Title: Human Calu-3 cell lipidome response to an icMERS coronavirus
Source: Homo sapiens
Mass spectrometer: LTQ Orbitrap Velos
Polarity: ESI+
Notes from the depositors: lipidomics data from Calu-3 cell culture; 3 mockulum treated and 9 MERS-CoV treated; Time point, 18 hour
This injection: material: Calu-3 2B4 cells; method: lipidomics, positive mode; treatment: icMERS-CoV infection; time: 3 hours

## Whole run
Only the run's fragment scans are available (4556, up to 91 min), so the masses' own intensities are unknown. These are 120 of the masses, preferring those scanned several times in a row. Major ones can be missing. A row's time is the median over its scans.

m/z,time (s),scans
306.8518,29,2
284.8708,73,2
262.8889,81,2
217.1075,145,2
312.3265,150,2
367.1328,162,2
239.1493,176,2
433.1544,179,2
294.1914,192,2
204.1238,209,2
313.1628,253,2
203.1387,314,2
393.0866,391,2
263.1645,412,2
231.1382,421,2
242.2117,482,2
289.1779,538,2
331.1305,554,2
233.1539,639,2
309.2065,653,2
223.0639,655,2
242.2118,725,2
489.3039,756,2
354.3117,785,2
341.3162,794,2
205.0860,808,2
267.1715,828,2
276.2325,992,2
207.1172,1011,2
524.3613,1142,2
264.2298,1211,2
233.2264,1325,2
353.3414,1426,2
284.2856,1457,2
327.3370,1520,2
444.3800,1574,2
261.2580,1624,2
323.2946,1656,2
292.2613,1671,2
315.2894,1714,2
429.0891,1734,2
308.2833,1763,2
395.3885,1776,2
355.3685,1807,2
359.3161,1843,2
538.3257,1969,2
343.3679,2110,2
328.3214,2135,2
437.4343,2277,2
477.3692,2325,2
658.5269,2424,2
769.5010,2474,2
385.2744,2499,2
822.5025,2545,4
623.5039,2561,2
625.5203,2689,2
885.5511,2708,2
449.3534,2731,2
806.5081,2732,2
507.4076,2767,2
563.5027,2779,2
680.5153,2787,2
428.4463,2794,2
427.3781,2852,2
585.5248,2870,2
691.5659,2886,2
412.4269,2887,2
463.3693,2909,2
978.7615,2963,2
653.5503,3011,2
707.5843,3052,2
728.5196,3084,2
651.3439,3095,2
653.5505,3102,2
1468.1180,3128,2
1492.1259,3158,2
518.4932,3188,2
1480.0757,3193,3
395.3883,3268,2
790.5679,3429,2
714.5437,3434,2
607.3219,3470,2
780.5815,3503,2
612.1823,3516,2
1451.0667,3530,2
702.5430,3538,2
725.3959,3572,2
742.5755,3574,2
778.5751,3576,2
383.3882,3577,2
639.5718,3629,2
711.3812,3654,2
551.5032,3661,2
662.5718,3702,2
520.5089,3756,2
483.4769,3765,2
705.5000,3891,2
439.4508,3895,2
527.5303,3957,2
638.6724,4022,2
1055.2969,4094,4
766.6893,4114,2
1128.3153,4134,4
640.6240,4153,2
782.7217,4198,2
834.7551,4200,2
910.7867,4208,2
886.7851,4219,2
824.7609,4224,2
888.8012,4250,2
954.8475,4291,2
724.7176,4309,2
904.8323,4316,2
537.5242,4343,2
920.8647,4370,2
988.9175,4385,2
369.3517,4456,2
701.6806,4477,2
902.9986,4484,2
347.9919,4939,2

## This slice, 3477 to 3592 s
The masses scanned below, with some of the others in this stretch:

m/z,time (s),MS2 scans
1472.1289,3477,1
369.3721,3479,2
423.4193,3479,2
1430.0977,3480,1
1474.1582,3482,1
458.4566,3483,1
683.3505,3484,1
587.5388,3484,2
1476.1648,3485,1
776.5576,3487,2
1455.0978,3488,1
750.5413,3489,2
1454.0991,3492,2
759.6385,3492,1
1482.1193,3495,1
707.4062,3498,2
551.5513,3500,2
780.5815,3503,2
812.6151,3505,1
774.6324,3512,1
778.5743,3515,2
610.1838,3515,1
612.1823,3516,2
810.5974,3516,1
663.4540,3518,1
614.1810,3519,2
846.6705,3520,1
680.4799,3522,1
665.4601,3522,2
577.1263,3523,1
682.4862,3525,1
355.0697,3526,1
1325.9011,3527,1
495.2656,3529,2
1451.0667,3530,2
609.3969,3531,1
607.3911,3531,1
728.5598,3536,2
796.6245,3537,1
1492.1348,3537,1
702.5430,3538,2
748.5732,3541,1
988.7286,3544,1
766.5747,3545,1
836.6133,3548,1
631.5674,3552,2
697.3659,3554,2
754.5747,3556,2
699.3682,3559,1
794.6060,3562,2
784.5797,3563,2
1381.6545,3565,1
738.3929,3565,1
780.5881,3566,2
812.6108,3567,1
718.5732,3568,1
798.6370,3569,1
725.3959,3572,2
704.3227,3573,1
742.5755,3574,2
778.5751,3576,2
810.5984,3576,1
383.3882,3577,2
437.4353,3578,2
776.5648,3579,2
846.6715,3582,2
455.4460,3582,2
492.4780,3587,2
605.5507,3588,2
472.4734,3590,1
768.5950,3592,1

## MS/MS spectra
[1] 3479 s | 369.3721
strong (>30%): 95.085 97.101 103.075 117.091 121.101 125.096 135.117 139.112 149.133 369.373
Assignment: Best ion formula, uncertain: C24H49O2+.
Annotated peaks: 95.085 C7H11+; 97.101 C7H13+; 103.075 C5H11O2+; 117.091 C6H13O2+; 121.101 C9H13+; 125.096 C8H13O+; 135.117 C10H15+; 139.112 C9H15O+; 149.133 C11H17+; 369.373 C24H49O2+ (precursor)

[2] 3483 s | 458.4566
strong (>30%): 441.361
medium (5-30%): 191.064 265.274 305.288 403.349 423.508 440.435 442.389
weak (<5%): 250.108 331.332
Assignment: Best ion formula, uncertain: C28H60NO3+. A better scan would help confirm this. Some main peaks are unassigned, so the spectrum may be mixed.

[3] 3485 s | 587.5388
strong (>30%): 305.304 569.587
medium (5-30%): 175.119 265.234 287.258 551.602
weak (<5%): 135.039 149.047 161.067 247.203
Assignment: Best ion formula, uncertain: C39H71O3+. A better scan would help confirm this. Some main peaks are unassigned, so the spectrum may be mixed.

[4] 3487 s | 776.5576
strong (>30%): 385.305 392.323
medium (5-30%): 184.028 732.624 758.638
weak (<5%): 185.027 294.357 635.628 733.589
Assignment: Best ion formula, uncertain: C45H79NO7P+. A better scan would help confirm this.

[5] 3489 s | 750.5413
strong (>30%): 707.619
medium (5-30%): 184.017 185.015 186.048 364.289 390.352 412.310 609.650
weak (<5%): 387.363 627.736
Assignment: Composition C41H78NNaO7P+; not identified further. A better scan would help confirm this. Some main peaks are unassigned, so the spectrum may be mixed.

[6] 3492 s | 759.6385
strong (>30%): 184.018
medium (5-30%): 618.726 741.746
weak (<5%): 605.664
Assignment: Best ion formula, uncertain: C43H88N2O6P+. A better scan would help confirm this.

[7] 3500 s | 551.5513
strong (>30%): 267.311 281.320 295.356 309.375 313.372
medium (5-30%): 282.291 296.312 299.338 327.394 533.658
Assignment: Composition C35H71N2O2+; not identified further. A better scan would help confirm this. Some main peaks are unassigned, so the spectrum may be mixed.

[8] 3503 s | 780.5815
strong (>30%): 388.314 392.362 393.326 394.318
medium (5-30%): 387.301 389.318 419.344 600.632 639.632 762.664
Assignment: Best ion formula, uncertain: C45H81NO7P+. The selected precursor is its M+2 isotope peak.

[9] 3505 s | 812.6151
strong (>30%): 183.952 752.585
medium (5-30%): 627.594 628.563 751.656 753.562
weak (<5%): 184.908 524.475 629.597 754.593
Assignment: Composition C46H87NO8P+; not identified further. A better scan would help confirm this. Some main peaks are unassigned, so the spectrum may be mixed.

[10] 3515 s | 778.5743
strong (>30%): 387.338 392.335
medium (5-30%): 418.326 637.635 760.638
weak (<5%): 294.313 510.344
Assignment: Composition C45H81NO7P+; not identified further. A better scan would help confirm this.

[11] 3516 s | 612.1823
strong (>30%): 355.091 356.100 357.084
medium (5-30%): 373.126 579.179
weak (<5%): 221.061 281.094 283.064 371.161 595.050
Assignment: Reads as siloxane background ion. A better scan would help confirm this.

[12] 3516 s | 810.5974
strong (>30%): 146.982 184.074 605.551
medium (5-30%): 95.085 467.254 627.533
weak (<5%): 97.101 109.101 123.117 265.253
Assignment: Fragments with one fitting formula: 95.085 C7H11+. Formula: undetermined. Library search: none. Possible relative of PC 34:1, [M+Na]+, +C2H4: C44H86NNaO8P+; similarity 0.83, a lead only.

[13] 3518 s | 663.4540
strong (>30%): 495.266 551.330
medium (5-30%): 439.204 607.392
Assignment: Likely Tris(2,4-di-tert-butylphenyl)phosphate, CC(C)(C)c1ccc(OP(=O)(Oc2ccc(C(C)(C)C)cc2C(C)(C)C)Oc2ccc(C(C)(C)C)cc2C(C)(C)C)c(C(C)(C)C)c1 or a close isomer (C42H63O4P, [M+H]+).
Annotated peaks: 439.204 C26H32O4P+; 495.266 C30H40O4P+; 551.330 C34H48O4P+; 607.392 C38H56O4P+ (loss of C4H8)
Candidates for C42H63O4P [M+H]+, with the chance of each: Tris(2,4-di-tert-butylphenyl)phosphate, CC(C)(C)c1ccc(OP(=O)(Oc2ccc(C(C)(C)C)cc2C(C)(C)C)Oc2ccc(C(C)(C)C)cc2C(C)(C)C)c(C(C)(C)C)c1, p=40%; tris(3,5-ditert-butylphenyl) phosphate, CC(C)(C)c1cc(OP(=O)(Oc2cc(C(C)(C)C)cc(C(C)(C)C)c2)Oc2cc(C(C)(C)C)cc(C(C)(C)C)c2)cc(C(C)(C)C)c1, p=4%; other, p=56%

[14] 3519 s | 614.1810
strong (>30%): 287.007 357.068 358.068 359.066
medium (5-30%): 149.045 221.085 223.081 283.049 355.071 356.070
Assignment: Tentative formulas, best first: C29H32N3O10S+, score 0.10. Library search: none.

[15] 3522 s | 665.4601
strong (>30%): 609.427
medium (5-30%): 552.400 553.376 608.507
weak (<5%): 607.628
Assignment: Best ion formula, uncertain: C42H64O4P+. The selected precursor is its M+2 isotope peak.

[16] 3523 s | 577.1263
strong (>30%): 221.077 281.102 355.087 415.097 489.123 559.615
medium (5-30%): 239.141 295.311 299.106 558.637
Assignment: Reads as siloxane background ion. A better scan would help confirm this.

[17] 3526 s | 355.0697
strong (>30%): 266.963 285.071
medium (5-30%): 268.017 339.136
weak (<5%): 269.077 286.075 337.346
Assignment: Reads as siloxane background ion. A better scan would help confirm this.

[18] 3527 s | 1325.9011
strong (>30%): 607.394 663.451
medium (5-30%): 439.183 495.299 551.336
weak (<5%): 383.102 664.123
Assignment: Composition C84H127O8P2+; not identified further. Another ion of the same compound would help confirm this. Some main peaks are unassigned, so the spectrum may be mixed.

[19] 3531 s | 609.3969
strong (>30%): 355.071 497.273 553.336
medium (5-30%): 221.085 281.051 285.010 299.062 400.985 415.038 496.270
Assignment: Precursor loses C4H8 to 553.336. Formula: undetermined. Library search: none.

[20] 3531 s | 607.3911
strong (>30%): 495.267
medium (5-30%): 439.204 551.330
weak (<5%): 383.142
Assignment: C38H56O4P+; most likely C38H55O4P as [M+H]+. No structure assigned.
Annotated peaks: 439.204 C26H32O4P+; 495.267 C30H40O4P+; 551.330 C34H48O4P+ (loss of C4H8)
Candidates for C38H55O4P [M+H]+, with the chance of each: CC(C)(C)c1ccc(OP(=O)(Oc2ccc(C(C)(C)C)cc2C(C)(C)C)Oc2ccc(C(C)(C)C)cc2C(C)(C)C)cc1 (in silico), p=16%; (2-tert-butylphenyl) bis(2,4-ditert-butylphenyl) phosphate, CC(C)(C)c1ccc(OP(=O)(Oc2ccccc2C(C)(C)C)Oc2ccc(C(C)(C)C)cc2C(C)(C)C)c(C(C)(C)C)c1, p=4%; other, p=80%

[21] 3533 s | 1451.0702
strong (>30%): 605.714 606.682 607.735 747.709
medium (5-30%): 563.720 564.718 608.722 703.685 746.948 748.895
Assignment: Best ion formula, uncertain: C79H154NO17P2+. Some main peaks are unassigned, so the spectrum may be mixed.

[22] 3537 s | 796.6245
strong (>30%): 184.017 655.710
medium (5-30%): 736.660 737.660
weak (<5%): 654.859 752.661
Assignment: Best ion formula, uncertain: C46H87NO7P+. A better scan would help confirm this. Some main peaks are unassigned, so the spectrum may be mixed.

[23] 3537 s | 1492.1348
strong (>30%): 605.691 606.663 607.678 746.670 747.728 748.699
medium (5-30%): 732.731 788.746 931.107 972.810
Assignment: Best ion formula, uncertain: C82H161N2O16P2+. Another ion of the same compound would help confirm this. Some main peaks are unassigned, so the spectrum may be mixed.

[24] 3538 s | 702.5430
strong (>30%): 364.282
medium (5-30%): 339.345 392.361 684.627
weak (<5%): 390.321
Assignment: Composition C39H77NO7P+; not identified further. A better scan would help confirm this.

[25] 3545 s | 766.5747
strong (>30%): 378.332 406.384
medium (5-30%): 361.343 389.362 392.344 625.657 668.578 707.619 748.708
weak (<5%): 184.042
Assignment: Best ion formula, uncertain: C44H81NO7P+.

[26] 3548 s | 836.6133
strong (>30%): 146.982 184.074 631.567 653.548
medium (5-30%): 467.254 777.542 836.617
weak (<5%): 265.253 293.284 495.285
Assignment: C46H88NNaO8P+; most likely C46H88NO8P as [M+Na]+. No structure assigned. Class: Glycerophospholipids. A better scan would help confirm this.
Annotated peaks: 146.982 C2H5NaO4P+; 467.254 C23H41NaO6P+; 777.542 C43H79NaO8P+ (loss of C3H9N); 836.617 C46H88NNaO8P+ (precursor)

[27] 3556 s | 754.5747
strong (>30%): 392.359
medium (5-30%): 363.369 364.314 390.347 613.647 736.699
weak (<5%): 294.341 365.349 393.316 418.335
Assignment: Composition C43H81NO7P+; not identified further. A better scan would help confirm this.

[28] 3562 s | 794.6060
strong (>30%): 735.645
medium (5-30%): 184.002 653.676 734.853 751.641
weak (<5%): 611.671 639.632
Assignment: Best ion formula, uncertain: C46H85NO7P+. Some main peaks are unassigned, so the spectrum may be mixed.

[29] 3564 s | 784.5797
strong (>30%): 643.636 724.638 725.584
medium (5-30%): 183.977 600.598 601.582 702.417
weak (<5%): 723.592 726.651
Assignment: A weak lead: PC 34:0, C42H84NO8P, [M+Na]+. Another ion of the same compound would help confirm this.
Annotated peaks: 725.584 C41H83NaO6P+ (loss of CHNO2)

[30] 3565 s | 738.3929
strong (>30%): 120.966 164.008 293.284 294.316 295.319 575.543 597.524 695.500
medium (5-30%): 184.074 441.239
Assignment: Formula: undetermined. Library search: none.

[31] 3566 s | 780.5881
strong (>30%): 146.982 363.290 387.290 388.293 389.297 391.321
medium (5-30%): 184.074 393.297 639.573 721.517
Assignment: Best ion formula, uncertain: C45H83NO7P+. A better scan would help confirm this.
Annotated peaks: 184.074 C5H15NO4P+; 363.290 C23H39O3+; 387.290 C25H39O3+; 391.321 C25H43O3+; 639.573 C43H75O3+; 721.517 C42H74O7P+ (loss of C3H9N)

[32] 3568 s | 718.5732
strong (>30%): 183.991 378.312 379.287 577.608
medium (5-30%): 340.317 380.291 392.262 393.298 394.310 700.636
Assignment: Best ion formula, uncertain: C40H81NO7P+. A better scan would help confirm this.

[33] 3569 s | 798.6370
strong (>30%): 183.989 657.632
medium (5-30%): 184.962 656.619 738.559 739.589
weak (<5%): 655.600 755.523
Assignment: Best ion formula, uncertain: C46H89NO7P+. A better scan would help confirm this.

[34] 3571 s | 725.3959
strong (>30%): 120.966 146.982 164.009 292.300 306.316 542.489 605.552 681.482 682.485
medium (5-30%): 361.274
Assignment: Formula: undetermined. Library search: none.

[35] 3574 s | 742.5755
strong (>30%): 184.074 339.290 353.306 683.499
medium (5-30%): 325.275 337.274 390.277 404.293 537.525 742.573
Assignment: Best ion formula, uncertain: C42H81NO7P+.
Annotated peaks: 184.074 C5H15NO4P+; 325.275 C20H37O3+; 337.274 C21H37O3+; 339.290 C21H39O3+; 353.306 C22H41O3+; 390.277 C20H41NO4P+; 404.293 C21H43NO4P+; 537.525 C35H69O3+; 742.573 C42H81NO7P+ (precursor)

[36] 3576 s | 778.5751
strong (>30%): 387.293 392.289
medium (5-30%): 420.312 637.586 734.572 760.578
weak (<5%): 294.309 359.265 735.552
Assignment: Composition C45H81NO7P+; not identified further.

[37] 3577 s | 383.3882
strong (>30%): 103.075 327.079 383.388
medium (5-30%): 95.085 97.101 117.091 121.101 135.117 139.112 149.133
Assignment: C25H51O2+; most likely C25H50O2 as [M+H]+. No structure assigned. Class: Fatty Acyls.
Annotated peaks: 95.085 C7H11+; 97.101 C7H13+; 103.075 C5H11O2+; 117.091 C6H13O2+; 121.101 C9H13+; 135.117 C10H15+; 139.112 C9H15O+; 149.133 C11H17+; 383.388 C25H51O2+ (precursor)
Candidates for C25H50O2 [M+H]+, with the chance of each: Methyl tetracosanoate, CCCCCCCCCCCCCCCCCCCCCCCC(=O)OC, p=38%; other, p=62%

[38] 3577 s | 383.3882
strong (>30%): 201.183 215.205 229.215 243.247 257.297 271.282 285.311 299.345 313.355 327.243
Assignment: Best ion formula, uncertain: C25H51O2+. A better scan would help confirm this. Some main peaks are unassigned, so the spectrum may be mixed.

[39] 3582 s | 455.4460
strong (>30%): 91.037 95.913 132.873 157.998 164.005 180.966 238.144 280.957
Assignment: Best ion formula, uncertain: C29H59O3+. A better scan would help confirm this.

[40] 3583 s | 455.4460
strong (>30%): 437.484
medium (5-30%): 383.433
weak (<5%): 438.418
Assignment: Best ion formula, uncertain: C29H59O3+. A better scan would help confirm this. Some main peaks are unassigned, so the spectrum may be mixed.

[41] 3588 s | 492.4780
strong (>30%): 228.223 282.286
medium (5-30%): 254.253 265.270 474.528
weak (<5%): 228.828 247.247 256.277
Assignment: Composition C32H62NO2+; not identified further. A better scan would help confirm this. Some main peaks are unassigned, so the spectrum may be mixed.

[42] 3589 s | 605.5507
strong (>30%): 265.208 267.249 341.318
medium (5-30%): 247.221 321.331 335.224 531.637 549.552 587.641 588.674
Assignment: Composition C39H73O4+; not identified further. A better scan would help confirm this.

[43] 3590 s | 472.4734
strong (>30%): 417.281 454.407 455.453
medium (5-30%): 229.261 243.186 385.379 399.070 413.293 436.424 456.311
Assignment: Best ion formula, uncertain: C29H62NO3+. A better scan would help confirm this.

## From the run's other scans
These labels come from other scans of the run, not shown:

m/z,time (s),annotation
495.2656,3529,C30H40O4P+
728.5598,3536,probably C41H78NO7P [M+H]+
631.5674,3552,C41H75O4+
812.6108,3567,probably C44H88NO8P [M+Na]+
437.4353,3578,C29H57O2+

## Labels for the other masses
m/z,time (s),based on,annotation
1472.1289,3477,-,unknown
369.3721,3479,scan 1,tentatively C24H49O2+
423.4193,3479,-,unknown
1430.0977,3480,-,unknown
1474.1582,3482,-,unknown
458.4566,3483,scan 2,tentatively C28H60NO3+ (the spectrum may be mixed)
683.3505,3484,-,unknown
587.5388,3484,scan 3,tentatively C39H71O3+ (the spectrum may be mixed)
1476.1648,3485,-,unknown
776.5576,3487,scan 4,tentatively C45H79NO7P+
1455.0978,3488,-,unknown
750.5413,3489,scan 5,probably C41H78NNaO7P+ (the spectrum may be mixed)
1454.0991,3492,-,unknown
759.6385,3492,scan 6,tentatively C43H88N2O6P+
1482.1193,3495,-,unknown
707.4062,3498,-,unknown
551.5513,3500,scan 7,probably C35H71N2O2+ (the spectrum may be mixed)
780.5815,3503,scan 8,perhaps an isotope peak of C45H81NO7P+
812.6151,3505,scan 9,probably C46H87NO8P+ (the spectrum may be mixed)
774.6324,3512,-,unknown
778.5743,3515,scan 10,probably C45H81NO7P+
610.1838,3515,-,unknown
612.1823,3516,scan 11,probably a siloxane background ion
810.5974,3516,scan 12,unknown
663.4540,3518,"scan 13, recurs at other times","likely Tris(2,4-di-tert-butylphenyl)phosphate or an isomer, C42H63O4P [M+H]+, usually a lab contaminant (perhaps background, or a peak's tail)"
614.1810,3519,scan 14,unknown
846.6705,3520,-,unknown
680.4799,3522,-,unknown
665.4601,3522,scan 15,perhaps an isotope peak of C42H64O4P+
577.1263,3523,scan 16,probably a siloxane background ion
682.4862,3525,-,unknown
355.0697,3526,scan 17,probably a siloxane background ion
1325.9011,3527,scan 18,probably C84H127O8P2+ (the spectrum may be mixed)
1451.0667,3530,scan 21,tentatively C79H154NO17P2+ (the spectrum may be mixed)
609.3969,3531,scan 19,unknown
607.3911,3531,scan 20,probably C38H55O4P [M+H]+
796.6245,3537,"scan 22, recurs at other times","tentatively C46H87NO7P+ (the spectrum may be mixed) (perhaps background, or a peak's tail)"
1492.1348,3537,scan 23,tentatively C82H161N2O16P2+ (the spectrum may be mixed)
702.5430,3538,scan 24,probably C39H77NO7P+
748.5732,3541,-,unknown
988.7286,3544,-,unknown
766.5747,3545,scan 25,tentatively C44H81NO7P+
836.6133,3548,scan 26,probably C46H88NO8P [M+Na]+
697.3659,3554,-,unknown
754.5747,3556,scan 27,probably C43H81NO7P+
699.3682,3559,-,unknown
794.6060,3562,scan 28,tentatively C46H85NO7P+ (the spectrum may be mixed)
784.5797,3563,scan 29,"tentatively PC 34:0, C42H84NO8P [M+Na]+"
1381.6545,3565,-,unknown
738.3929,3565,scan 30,unknown
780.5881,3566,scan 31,tentatively C45H83NO7P+
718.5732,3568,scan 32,tentatively C40H81NO7P+
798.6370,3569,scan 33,tentatively C46H89NO7P+
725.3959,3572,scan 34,unknown
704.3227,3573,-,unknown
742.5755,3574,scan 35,tentatively C42H81NO7P+
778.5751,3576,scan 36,probably C45H81NO7P+
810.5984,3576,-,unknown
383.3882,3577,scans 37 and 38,probably C25H50O2 [M+H]+
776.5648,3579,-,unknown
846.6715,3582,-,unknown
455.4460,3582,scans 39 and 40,tentatively C29H59O3+
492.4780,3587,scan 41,probably C32H62NO2+ (the spectrum may be mixed)
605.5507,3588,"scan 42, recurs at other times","probably C39H73O4+ (perhaps background, or a peak's tail)"
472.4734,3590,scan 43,tentatively C29H62NO3+
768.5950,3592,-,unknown